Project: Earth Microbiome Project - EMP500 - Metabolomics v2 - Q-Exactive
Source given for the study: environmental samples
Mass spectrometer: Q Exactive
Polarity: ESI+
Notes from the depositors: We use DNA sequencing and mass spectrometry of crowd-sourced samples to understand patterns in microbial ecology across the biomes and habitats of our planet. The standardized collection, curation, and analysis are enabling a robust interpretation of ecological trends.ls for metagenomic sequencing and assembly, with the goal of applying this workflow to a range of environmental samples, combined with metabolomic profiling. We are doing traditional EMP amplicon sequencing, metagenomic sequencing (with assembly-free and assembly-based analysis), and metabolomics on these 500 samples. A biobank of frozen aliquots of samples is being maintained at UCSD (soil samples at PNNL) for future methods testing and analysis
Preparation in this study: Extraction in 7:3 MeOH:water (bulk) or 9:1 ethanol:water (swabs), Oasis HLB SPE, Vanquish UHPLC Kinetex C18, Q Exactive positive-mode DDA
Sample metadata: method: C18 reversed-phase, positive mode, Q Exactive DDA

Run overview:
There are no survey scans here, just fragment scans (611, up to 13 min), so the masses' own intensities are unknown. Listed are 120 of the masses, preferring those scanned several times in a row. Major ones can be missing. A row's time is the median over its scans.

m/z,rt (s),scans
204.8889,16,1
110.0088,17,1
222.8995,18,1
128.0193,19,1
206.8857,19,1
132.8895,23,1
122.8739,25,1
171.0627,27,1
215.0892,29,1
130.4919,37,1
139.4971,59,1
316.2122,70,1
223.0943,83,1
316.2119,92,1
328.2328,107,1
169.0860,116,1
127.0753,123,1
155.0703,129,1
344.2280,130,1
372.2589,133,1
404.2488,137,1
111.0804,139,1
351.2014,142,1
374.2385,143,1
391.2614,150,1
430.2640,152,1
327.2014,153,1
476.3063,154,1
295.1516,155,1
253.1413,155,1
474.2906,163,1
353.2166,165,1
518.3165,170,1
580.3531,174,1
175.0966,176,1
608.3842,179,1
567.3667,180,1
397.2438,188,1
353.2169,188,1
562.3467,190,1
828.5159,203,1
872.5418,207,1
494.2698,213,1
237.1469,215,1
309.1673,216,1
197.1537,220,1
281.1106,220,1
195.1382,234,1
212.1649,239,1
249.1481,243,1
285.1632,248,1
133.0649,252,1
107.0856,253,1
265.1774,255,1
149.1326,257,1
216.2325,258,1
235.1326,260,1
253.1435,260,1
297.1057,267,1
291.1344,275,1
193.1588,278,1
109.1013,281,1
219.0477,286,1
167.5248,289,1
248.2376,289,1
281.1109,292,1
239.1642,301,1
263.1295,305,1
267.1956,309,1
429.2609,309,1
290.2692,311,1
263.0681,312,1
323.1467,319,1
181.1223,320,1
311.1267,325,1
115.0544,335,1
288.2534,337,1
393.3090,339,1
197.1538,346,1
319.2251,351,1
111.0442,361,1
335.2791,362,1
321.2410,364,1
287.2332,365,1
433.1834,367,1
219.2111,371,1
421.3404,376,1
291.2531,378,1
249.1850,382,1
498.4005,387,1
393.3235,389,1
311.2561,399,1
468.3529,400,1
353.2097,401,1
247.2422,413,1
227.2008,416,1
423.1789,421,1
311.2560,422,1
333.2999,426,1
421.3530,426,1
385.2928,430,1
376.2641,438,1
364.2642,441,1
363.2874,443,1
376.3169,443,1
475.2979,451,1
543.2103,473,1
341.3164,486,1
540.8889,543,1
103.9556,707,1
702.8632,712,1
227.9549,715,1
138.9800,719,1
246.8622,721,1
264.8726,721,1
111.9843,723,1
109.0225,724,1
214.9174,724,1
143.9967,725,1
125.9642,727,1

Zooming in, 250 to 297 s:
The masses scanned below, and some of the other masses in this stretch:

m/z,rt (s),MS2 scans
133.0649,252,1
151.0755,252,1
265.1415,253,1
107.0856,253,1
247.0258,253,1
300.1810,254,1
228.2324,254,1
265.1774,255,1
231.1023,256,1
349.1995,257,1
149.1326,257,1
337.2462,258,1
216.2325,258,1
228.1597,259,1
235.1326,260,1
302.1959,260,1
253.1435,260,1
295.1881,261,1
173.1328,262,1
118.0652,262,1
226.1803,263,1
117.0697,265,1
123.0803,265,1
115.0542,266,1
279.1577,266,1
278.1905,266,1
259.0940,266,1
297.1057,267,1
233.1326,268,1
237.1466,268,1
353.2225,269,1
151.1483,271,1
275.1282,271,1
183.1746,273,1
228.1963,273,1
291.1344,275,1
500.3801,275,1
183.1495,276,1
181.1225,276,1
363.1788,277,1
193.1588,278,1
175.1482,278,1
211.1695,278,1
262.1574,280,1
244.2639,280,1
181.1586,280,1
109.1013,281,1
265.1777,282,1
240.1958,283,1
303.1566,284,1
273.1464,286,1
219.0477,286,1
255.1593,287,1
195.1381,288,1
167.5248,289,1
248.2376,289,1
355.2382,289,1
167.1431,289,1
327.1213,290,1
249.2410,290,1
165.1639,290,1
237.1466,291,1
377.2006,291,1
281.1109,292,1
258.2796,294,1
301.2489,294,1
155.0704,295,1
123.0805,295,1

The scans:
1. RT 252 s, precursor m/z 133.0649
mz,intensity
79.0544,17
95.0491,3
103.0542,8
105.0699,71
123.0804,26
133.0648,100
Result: The ion is C9H9O+. Class: Benzene and substituted derivatives.
Fragment ions: 79.0544 C6H7+ | 103.0542 C8H7+ | 105.0699 C8H9+ | 133.0648 C9H9O+ precursor

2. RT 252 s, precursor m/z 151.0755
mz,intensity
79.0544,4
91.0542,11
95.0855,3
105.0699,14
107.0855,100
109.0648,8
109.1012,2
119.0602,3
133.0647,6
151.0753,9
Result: Likely formula C9H10O2 ([M+H]+, ion C9H11O2+).
Chance of each structure for C9H10O2 [M+H]+: 23% 3,4-Dimethylbenzoic acid, Cc1ccc(C(=O)O)cc1C | 9% Hydrocinnamic acid, O=C(O)CCc1ccccc1 | 8% 3,5-dimethylbenzoic acid, Cc1cc(C)cc(C(=O)O)c1 | 7% 2,3-dimethylbenzoic acid, Cc1cccc(C(=O)O)c1C | 5% 2,4-dimethylbenzoic acid, Cc1ccc(C(=O)O)c(C)c1 | 48% something else
Fragment ions: 79.0544 C6H7+ | 91.0542 C7H7+ | 105.0699 C8H9+ | 107.0855 C8H11+ | 109.0648 C7H9O+ | 133.0647 C9H9O+ | 151.0753 C9H11O2+ precursor

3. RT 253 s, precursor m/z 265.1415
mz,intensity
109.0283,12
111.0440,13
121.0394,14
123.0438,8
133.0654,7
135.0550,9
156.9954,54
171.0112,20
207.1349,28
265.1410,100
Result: Fragments with one fitting formula: 123.0438 C7H7O2+, 111.0440 C6H7O2+, 109.0283 C6H5O2+.

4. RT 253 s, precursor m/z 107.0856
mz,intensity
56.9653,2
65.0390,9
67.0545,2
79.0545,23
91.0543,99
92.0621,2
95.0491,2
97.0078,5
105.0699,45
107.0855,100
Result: The ion is C8H11+.
Fragment ions: 65.0390 C5H5+ | 79.0545 C6H7+ | 91.0543 C7H7+ | 107.0855 C8H11+ precursor

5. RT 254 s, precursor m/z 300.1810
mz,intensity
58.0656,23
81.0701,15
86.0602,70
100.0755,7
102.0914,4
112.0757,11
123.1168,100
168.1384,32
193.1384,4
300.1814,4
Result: The ion is C15H26NO5+.
Fragment ions: 58.0656 C3H8N+ | 81.0701 C6H9+ | 86.0602 C4H8NO+ | 100.0755 C5H10NO+ | 112.0757 C6H10NO+ | 123.1168 C9H15+ | 168.1384 C10H18NO+ | 300.1814 C15H26NO5+ precursor

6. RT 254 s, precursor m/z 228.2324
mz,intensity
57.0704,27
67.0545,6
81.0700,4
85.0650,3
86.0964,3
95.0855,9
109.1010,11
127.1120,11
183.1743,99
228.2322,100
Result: The ion is C14H30NO+.
Fragment ions: 57.0704 C4H9+ | 67.0545 C5H7+ | 81.0700 C6H9+ | 95.0855 C7H11+ | 109.1010 C8H13+ | 127.1120 C8H15O+ | 183.1743 C12H23O+ | 228.2322 C14H30NO+ precursor

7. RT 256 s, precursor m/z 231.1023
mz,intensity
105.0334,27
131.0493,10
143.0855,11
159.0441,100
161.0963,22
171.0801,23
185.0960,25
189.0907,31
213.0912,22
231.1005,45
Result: The ion is C14H15O3+.
Fragment ions: 105.0334 C7H5O+ | 131.0493 C9H7O+ | 143.0855 C11H11+ | 159.0441 C10H7O2+ | 161.0963 C11H13O+ | 171.0801 C12H11O+ | 185.0960 C13H13O+ | 189.0907 C12H13O2+ | 213.0912 C14H13O2+ | 231.1005 C14H15O3+ precursor

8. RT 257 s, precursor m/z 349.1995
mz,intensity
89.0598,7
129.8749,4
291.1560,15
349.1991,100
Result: Likely formula C18H30O5 ([M+Na]+, ion C18H30NaO5+). A better scan would help confirm this.
Fragment ions: 291.1560 C15H24NaO4+ | 349.1991 C18H30NaO5+ precursor

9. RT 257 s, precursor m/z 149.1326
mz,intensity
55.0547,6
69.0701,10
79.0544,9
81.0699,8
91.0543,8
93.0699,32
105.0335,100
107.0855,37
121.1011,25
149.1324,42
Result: The ion is C11H17+.
Fragment ions: 55.0547 C4H7+ | 69.0701 C5H9+ | 79.0544 C6H7+ | 81.0699 C6H9+ | 91.0543 C7H7+ | 93.0699 C7H9+ | 107.0855 C8H11+ | 121.1011 C9H13+ | 149.1324 C11H17+ precursor

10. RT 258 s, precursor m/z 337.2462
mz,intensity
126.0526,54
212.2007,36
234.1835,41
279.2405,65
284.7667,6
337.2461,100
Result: [M+Na]+ of C17H34N2O3, probably 2-[3-(decanoylamino)propyl-dimethylazaniumyl]acetate, CCCCCCCCCC(=O)NCCC[N+](C)(C)CC(=O)[O-].
Chance of each structure for C17H34N2O3 [M+Na]+: 72% 2-[3-(decanoylamino)propyl-dimethylazaniumyl]acetate, CCCCCCCCCC(=O)NCCC[N+](C)(C)CC(=O)[O-] | 28% something else
Fragment ions: 126.0526 C4H9NNaO2+ | 212.2007 C13H26NO+ | 234.1835 C13H25NNaO+ | 279.2405 C15H32N2NaO+ | 337.2461 C17H34N2NaO3+ precursor

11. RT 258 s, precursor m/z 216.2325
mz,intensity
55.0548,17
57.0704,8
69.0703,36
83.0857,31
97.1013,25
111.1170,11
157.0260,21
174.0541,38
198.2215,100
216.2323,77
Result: Likely formula C13H29NO ([M+H]+, ion C13H30NO+).
Fragment ions: 55.0548 C4H7+ | 57.0704 C4H9+ | 69.0703 C5H9+ | 83.0857 C6H11+ | 97.1013 C7H13+ | 111.1170 C8H15+ | 198.2215 C13H28N+ | 216.2323 C13H30NO+ precursor

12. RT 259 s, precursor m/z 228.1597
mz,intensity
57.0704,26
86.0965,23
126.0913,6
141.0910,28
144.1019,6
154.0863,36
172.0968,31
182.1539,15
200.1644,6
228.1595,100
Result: The ion is C12H22NO3+.
Fragment ions: 57.0704 C4H9+ | 86.0965 C5H12N+ | 126.0913 C7H12NO+ | 141.0910 C8H13O2+ | 144.1019 C7H14NO2+ | 154.0863 C8H12NO2+ | 172.0968 C8H14NO3+ | 182.1539 C11H20NO+ | 200.1644 C11H22NO2+ | 228.1595 C12H22NO3+ precursor

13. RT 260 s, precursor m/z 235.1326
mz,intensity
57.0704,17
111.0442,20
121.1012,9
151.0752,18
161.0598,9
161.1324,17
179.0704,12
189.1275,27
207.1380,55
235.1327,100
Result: The ion is C14H19O3+.
Fragment ions: 57.0704 C4H9+ | 111.0442 C6H7O2+ | 121.1012 C9H13+ | 151.0752 C9H11O2+ | 161.0598 C10H9O2+ | 161.1324 C12H17+ | 179.0704 C10H11O3+ | 189.1275 C13H17O+ | 207.1380 C13H19O2+ | 235.1327 C14H19O3+ precursor

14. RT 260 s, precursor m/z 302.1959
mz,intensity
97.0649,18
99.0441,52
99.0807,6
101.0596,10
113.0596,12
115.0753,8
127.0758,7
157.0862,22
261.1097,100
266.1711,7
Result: Tentative composition C15H28NO5+.
Fragment ions: 97.0649 C6H9O+ | 99.0441 C5H7O2+ | 99.0807 C6H11O+ | 101.0596 C5H9O2+ | 113.0596 C6H9O2+ | 115.0753 C6H11O2+ | 127.0758 C7H11O2+ | 157.0862 C8H13O3+

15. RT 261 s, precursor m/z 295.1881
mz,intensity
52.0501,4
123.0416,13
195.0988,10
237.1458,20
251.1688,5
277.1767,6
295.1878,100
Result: Tentative composition C15H28NaO4+.
Fragment ions: 123.0416 C5H8NaO2+ | 195.0988 C9H16NaO3+ | 237.1458 C12H22NaO3+ | 277.1767 C15H26NaO3+ | 295.1878 C15H28NaO4+ precursor

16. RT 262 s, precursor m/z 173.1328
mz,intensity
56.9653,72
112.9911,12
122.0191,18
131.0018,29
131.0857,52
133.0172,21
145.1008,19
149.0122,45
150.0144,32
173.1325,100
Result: The ion is C13H17+. A better scan would help confirm this. Some main peaks are unassigned, so the spectrum may be mixed.

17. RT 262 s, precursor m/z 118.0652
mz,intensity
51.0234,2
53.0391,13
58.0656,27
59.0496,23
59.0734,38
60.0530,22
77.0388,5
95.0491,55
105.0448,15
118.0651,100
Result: The ion is C8H8N+. A better scan would help confirm this.

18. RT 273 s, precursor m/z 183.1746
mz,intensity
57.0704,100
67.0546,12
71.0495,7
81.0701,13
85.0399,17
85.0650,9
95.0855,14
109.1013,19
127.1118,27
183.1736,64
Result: The ion is C12H23O+.
Chance of each structure for C12H24O2 [M+H-H2O]+: 7% CCCCCCCC(=O)CCC(C)O (in silico) | 4% CCCCCCCC(=O)CC(C)(C)O (in silico) | 89% something else
Fragment ions: 57.0704 C4H9+ | 67.0546 C5H7+ | 71.0495 C4H7O+ | 81.0701 C6H9+ | 85.0650 C5H9O+ | 95.0855 C7H11+ | 109.1013 C8H13+ | 127.1118 C8H15O+ | 183.1736 C12H23O+ precursor

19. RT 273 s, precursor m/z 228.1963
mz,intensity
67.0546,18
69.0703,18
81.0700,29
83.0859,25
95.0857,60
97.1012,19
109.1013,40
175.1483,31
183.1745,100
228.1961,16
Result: The ion is C13H26NO2+.
Fragment ions: 67.0546 C5H7+ | 69.0703 C5H9+ | 81.0700 C6H9+ | 83.0859 C6H11+ | 95.0857 C7H11+ | 97.1012 C7H13+ | 109.1013 C8H13+ | 175.1483 C13H19+ | 183.1745 C12H23O+ | 228.1961 C13H26NO2+ precursor

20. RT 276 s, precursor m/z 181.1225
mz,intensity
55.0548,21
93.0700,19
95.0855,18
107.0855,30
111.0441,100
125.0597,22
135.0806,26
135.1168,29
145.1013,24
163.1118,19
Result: Likely formula C11H16O2 ([M+H]+, ion C11H17O2+).
Fragment ions: 55.0548 C4H7+ | 93.0700 C7H9+ | 95.0855 C7H11+ | 107.0855 C8H11+ | 111.0441 C6H7O2+ | 125.0597 C7H9O2+ | 135.0806 C9H11O+ | 135.1168 C10H15+ | 145.1013 C11H13+ | 163.1118 C11H15O+

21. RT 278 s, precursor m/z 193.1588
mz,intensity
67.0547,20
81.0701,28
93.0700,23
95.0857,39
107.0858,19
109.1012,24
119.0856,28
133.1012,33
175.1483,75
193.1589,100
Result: The ion is C13H21O+.
Fragment ions: 67.0547 C5H7+ | 81.0701 C6H9+ | 93.0700 C7H9+ | 95.0857 C7H11+ | 107.0858 C8H11+ | 109.1012 C8H13+ | 119.0856 C9H11+ | 133.1012 C10H13+ | 175.1483 C13H19+ | 193.1589 C13H21O+ precursor

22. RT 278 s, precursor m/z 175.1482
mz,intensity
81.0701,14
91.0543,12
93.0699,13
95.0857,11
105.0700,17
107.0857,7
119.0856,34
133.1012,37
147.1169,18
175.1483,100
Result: The ion is C13H19+. May be an in-source fragment.
Fragment ions: 81.0701 C6H9+ | 91.0543 C7H7+ | 93.0699 C7H9+ | 95.0857 C7H11+ | 105.0700 C8H9+ | 107.0857 C8H11+ | 119.0856 C9H11+ | 133.1012 C10H13+ | 147.1169 C11H15+ | 175.1483 C13H19+ precursor

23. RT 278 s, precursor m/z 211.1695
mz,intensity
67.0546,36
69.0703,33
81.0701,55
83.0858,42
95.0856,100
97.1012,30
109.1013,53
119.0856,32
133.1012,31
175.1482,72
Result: Likely the lipid FA 13:1;O (C13H24O3, [M+H-H2O]+).
Fragment ions: 67.0546 C5H7+ | 69.0703 C5H9+ | 81.0701 C6H9+ | 83.0858 C6H11+ | 95.0856 C7H11+ | 97.1012 C7H13+ | 109.1013 C8H13+ | 133.1012 C10H13+ | 175.1482 C13H19+

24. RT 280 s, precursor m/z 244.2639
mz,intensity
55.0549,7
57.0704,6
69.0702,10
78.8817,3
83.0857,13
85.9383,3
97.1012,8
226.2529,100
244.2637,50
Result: A weak lead: SPB 15:0;O, C15H33NO, [M+H]+.
Fragment ions: 55.0549 C4H7+ | 57.0704 C4H9+ | 69.0702 C5H9+ | 83.0857 C6H11+ | 97.1012 C7H13+ | 226.2529 C15H32N+ | 244.2637 C15H34NO+ precursor

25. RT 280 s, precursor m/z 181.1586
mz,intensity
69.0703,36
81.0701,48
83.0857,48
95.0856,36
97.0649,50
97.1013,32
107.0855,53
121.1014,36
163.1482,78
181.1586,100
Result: The ion is C12H21O+.
Fragment ions: 69.0703 C5H9+ | 81.0701 C6H9+ | 83.0857 C6H11+ | 95.0856 C7H11+ | 97.0649 C6H9O+ | 97.1013 C7H13+ | 107.0855 C8H11+ | 121.1014 C9H13+ | 163.1482 C12H19+ | 181.1586 C12H21O+ precursor

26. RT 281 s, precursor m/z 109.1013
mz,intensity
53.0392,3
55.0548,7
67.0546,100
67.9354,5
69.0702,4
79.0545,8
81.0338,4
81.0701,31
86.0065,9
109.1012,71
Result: The ion is C8H13+. May be an in-source fragment.
Fragment ions: 55.0548 C4H7+ | 67.0546 C5H7+ | 79.0545 C6H7+ | 81.0701 C6H9+ | 109.1012 C8H13+ precursor

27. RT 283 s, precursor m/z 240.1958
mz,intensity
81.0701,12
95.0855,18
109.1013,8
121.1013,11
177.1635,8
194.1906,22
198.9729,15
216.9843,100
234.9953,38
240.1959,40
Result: Tentative composition C14H26NO2+. Some main peaks are unassigned, so the spectrum may be mixed.

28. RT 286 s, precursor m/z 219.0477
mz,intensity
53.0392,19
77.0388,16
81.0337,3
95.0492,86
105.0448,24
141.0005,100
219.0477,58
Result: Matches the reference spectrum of Diphenylsulfone. Formula C12H10O2S, ion [M+H]+, structure O=S(=O)(c1ccccc1)c1ccccc1.
Fragment ions: 53.0392 C4H5+ | 77.0388 C6H5+ phenyl | 81.0337 C5H5O+ | 95.0492 C6H7O+ | 141.0005 C6H5O2S+ | 219.0477 C12H11O2S+ precursor

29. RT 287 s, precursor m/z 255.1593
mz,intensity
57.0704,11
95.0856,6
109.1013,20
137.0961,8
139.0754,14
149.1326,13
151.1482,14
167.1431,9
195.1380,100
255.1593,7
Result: The ion is C14H23O4+.
Fragment ions: 57.0704 C4H9+ | 95.0856 C7H11+ | 109.1013 C8H13+ | 137.0961 C9H13O+ | 139.0754 C8H11O2+ | 149.1326 C11H17+ | 151.1482 C11H19+ | 167.1431 C11H19O+ | 195.1380 C12H19O2+ | 255.1593 C14H23O4+ precursor

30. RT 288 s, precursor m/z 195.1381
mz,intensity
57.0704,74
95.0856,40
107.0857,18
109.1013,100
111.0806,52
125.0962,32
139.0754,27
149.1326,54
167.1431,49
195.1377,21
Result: The ion is C12H19O2+.
Fragment ions: 57.0704 C4H9+ | 95.0856 C7H11+ | 107.0857 C8H11+ | 109.1013 C8H13+ | 111.0806 C7H11O+ | 125.0962 C8H13O+ | 139.0754 C8H11O2+ | 149.1326 C11H17+ | 167.1431 C11H19O+ | 195.1377 C12H19O2+ precursor

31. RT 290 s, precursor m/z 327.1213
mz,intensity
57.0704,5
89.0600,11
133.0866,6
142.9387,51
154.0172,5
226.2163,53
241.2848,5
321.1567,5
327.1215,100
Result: Fragments with one fitting formula: 133.0866 C6H13O3+, 89.0600 C4H9O2+, 57.0704 C4H9+.

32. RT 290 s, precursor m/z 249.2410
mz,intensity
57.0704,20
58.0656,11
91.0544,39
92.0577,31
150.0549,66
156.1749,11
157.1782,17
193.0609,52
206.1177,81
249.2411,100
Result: The ion is C17H30N+. What was isolated is the M+1 isotope of that ion.

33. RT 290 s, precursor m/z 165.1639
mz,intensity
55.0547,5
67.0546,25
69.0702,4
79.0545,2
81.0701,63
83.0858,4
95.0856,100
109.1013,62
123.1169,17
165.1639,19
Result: The ion is C12H21+.
Fragment ions: 55.0547 C4H7+ | 67.0546 C5H7+ | 69.0702 C5H9+ | 81.0701 C6H9+ | 83.0858 C6H11+ | 95.0856 C7H11+ | 109.1013 C8H13+ | 123.1169 C9H15+ | 165.1639 C12H21+ precursor

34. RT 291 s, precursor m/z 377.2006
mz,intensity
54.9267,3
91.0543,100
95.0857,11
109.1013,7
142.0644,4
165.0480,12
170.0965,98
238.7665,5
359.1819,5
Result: Tentative formulas, best first: C19H29N4O2S+, score 0.72. Top candidate: [M+H]+ of C19H28N4O2S. If C19H29N4O2S+: fragments: 170.0965 C12H12N+, 165.0480 C8H9N2S+, 142.0644 C10H8N+, 109.1013 C8H13+, 95.0857 C7H11+, 91.0543 C7H7+.

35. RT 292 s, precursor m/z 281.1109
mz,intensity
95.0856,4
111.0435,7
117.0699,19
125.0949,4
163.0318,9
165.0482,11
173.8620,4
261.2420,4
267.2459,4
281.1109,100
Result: Likely formula C17H16N2S ([M+H]+, ion C17H17N2S+).
Chance of each structure for C17H16N2S [M+H]+: 7% Cc1nc2ccc(NC3CCc4ccccc43)cc2s1 | 4% 7-methyl-3-(2-phenylcyclopropyl)-1H-benzimidazole-2-thione, Cc1cccc2c1[nH]c(=S)n2C1CC1c1ccccc1 | 89% something else
Fragment ions: 95.0856 C7H11+ | 117.0699 C9H9+ | 163.0318 C8H7N2S+ | 165.0482 C8H9N2S+ | 281.1109 C17H17N2S+ precursor

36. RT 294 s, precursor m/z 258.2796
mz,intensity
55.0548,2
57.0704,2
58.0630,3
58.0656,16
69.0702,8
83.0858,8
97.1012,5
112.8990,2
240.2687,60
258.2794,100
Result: Likely formula C16H35NO ([M+H]+, ion C16H36NO+).
Chance of each structure for C16H35NO [M+H]+: 22% 1-aminohexadecan-2-ol, CCCCCCCCCCCCCCC(O)CN | 3% CCCCCCCCCCCCC(O)CCCN (in silico) | 75% something else
Fragment ions: 58.0656 C3H8N+ | 69.0702 C5H9+ | 83.0858 C6H11+ | 97.1012 C7H13+ | 240.2687 C16H34N+ | 258.2794 C16H36NO+ precursor

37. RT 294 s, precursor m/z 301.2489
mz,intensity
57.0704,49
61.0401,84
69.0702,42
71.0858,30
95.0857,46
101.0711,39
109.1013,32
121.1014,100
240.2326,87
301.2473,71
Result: Tentative composition C16H33N2O3+.
Fragment ions: 57.0704 C4H9+ | 69.0702 C5H9+ | 71.0858 C5H11+ | 95.0857 C7H11+ | 101.0711 C4H9N2O+ | 109.1013 C8H13+ | 121.1014 C9H13+ | 240.2326 C15H30NO+ | 301.2473 C16H33N2O3+ precursor

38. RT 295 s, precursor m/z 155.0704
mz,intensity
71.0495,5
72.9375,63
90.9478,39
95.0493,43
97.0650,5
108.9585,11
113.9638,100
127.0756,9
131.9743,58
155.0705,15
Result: The ion is C8H11O3+. Some main peaks are unassigned, so the spectrum may be mixed.

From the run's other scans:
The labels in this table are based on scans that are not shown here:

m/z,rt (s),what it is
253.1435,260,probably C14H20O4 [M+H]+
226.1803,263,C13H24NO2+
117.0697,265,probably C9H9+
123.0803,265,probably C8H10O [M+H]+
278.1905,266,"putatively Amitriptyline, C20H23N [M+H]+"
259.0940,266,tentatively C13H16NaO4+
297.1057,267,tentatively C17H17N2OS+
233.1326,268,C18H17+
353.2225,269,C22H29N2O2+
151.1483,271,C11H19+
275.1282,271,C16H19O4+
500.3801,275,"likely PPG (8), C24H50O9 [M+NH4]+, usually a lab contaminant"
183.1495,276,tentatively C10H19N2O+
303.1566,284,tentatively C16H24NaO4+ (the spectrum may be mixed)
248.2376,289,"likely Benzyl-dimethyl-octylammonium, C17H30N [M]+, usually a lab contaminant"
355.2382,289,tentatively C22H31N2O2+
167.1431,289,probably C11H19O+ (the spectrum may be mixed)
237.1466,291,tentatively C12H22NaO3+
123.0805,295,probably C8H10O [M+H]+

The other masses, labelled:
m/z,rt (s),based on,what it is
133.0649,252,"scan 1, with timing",probably [M+H-H2O]+ of the molecule that gives 151.0755 (C9H10O2)
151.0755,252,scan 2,probably C9H10O2 [M+H]+
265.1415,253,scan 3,no label
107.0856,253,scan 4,C8H11+
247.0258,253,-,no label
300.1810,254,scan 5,C15H26NO5+
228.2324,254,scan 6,C14H30NO+
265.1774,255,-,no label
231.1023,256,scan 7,C14H15O3+
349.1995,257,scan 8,probably C18H30O5 [M+Na]+
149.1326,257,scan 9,C11H17+
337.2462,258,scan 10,"likely 2-[3-(decanoylamino)propyl-dimethylazaniumyl]acetate, C17H34N2O3 [M+Na]+, usually a lab contaminant"
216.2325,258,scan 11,probably C13H29NO [M+H]+
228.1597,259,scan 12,C12H22NO3+
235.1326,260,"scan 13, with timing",probably [M+H-H2O]+ of the molecule that gives 253.1435 (C14H20O4)
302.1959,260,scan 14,tentatively C15H28NO5+
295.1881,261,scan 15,tentatively C15H28NaO4+
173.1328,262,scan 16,probably C13H17+ (the spectrum may be mixed)
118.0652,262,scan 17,probably C8H8N+
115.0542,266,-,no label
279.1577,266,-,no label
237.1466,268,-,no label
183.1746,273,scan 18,C12H23O+
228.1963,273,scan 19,C13H26NO2+
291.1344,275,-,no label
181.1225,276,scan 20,probably C11H16O2 [M+H]+
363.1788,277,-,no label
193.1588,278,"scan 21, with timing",probably [M+H-2H2O]+ of the molecule that gives 211.1695 (likely FA 13:1;O)
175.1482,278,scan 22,C13H19+
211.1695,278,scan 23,"likely FA 13:1;O, C13H24O3 [M+H-H2O]+"
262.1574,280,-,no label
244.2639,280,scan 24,"tentatively SPB 15:0;O, C15H33NO [M+H]+"
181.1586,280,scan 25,C12H21O+
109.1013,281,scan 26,C8H13+
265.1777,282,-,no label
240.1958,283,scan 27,tentatively C14H26NO2+ (the spectrum may be mixed)
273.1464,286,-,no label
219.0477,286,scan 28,"putatively Diphenylsulfone, C12H10O2S [M+H]+, usually a lab contaminant"
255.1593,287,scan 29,C14H23O4+
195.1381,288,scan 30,C12H19O2+
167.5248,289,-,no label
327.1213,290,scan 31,no label
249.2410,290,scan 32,perhaps an isotope peak of C17H30N+
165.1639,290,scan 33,C12H21+
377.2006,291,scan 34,no label
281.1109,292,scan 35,probably C17H16N2S [M+H]+
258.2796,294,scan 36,probably C16H35NO [M+H]+
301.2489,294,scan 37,tentatively C16H33N2O3+
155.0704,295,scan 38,probably C8H11O3+ (the spectrum may be mixed)

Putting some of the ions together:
- At 252 s, 2 masses probably come from one molecule, C9H10O2: 151.0755 [M+H]+ and 133.0649 [M+H-H2O]+.
- At 260 s, 2 masses probably come from one molecule, C14H20O4: 253.1435 [M+H]+ and 235.1326 [M+H-H2O]+.
- At 278 s, 2 masses probably come from one molecule, likely FA 13:1;O (C13H24O3): 211.1695 [M+H-H2O]+ and 193.1588 [M+H-2H2O]+.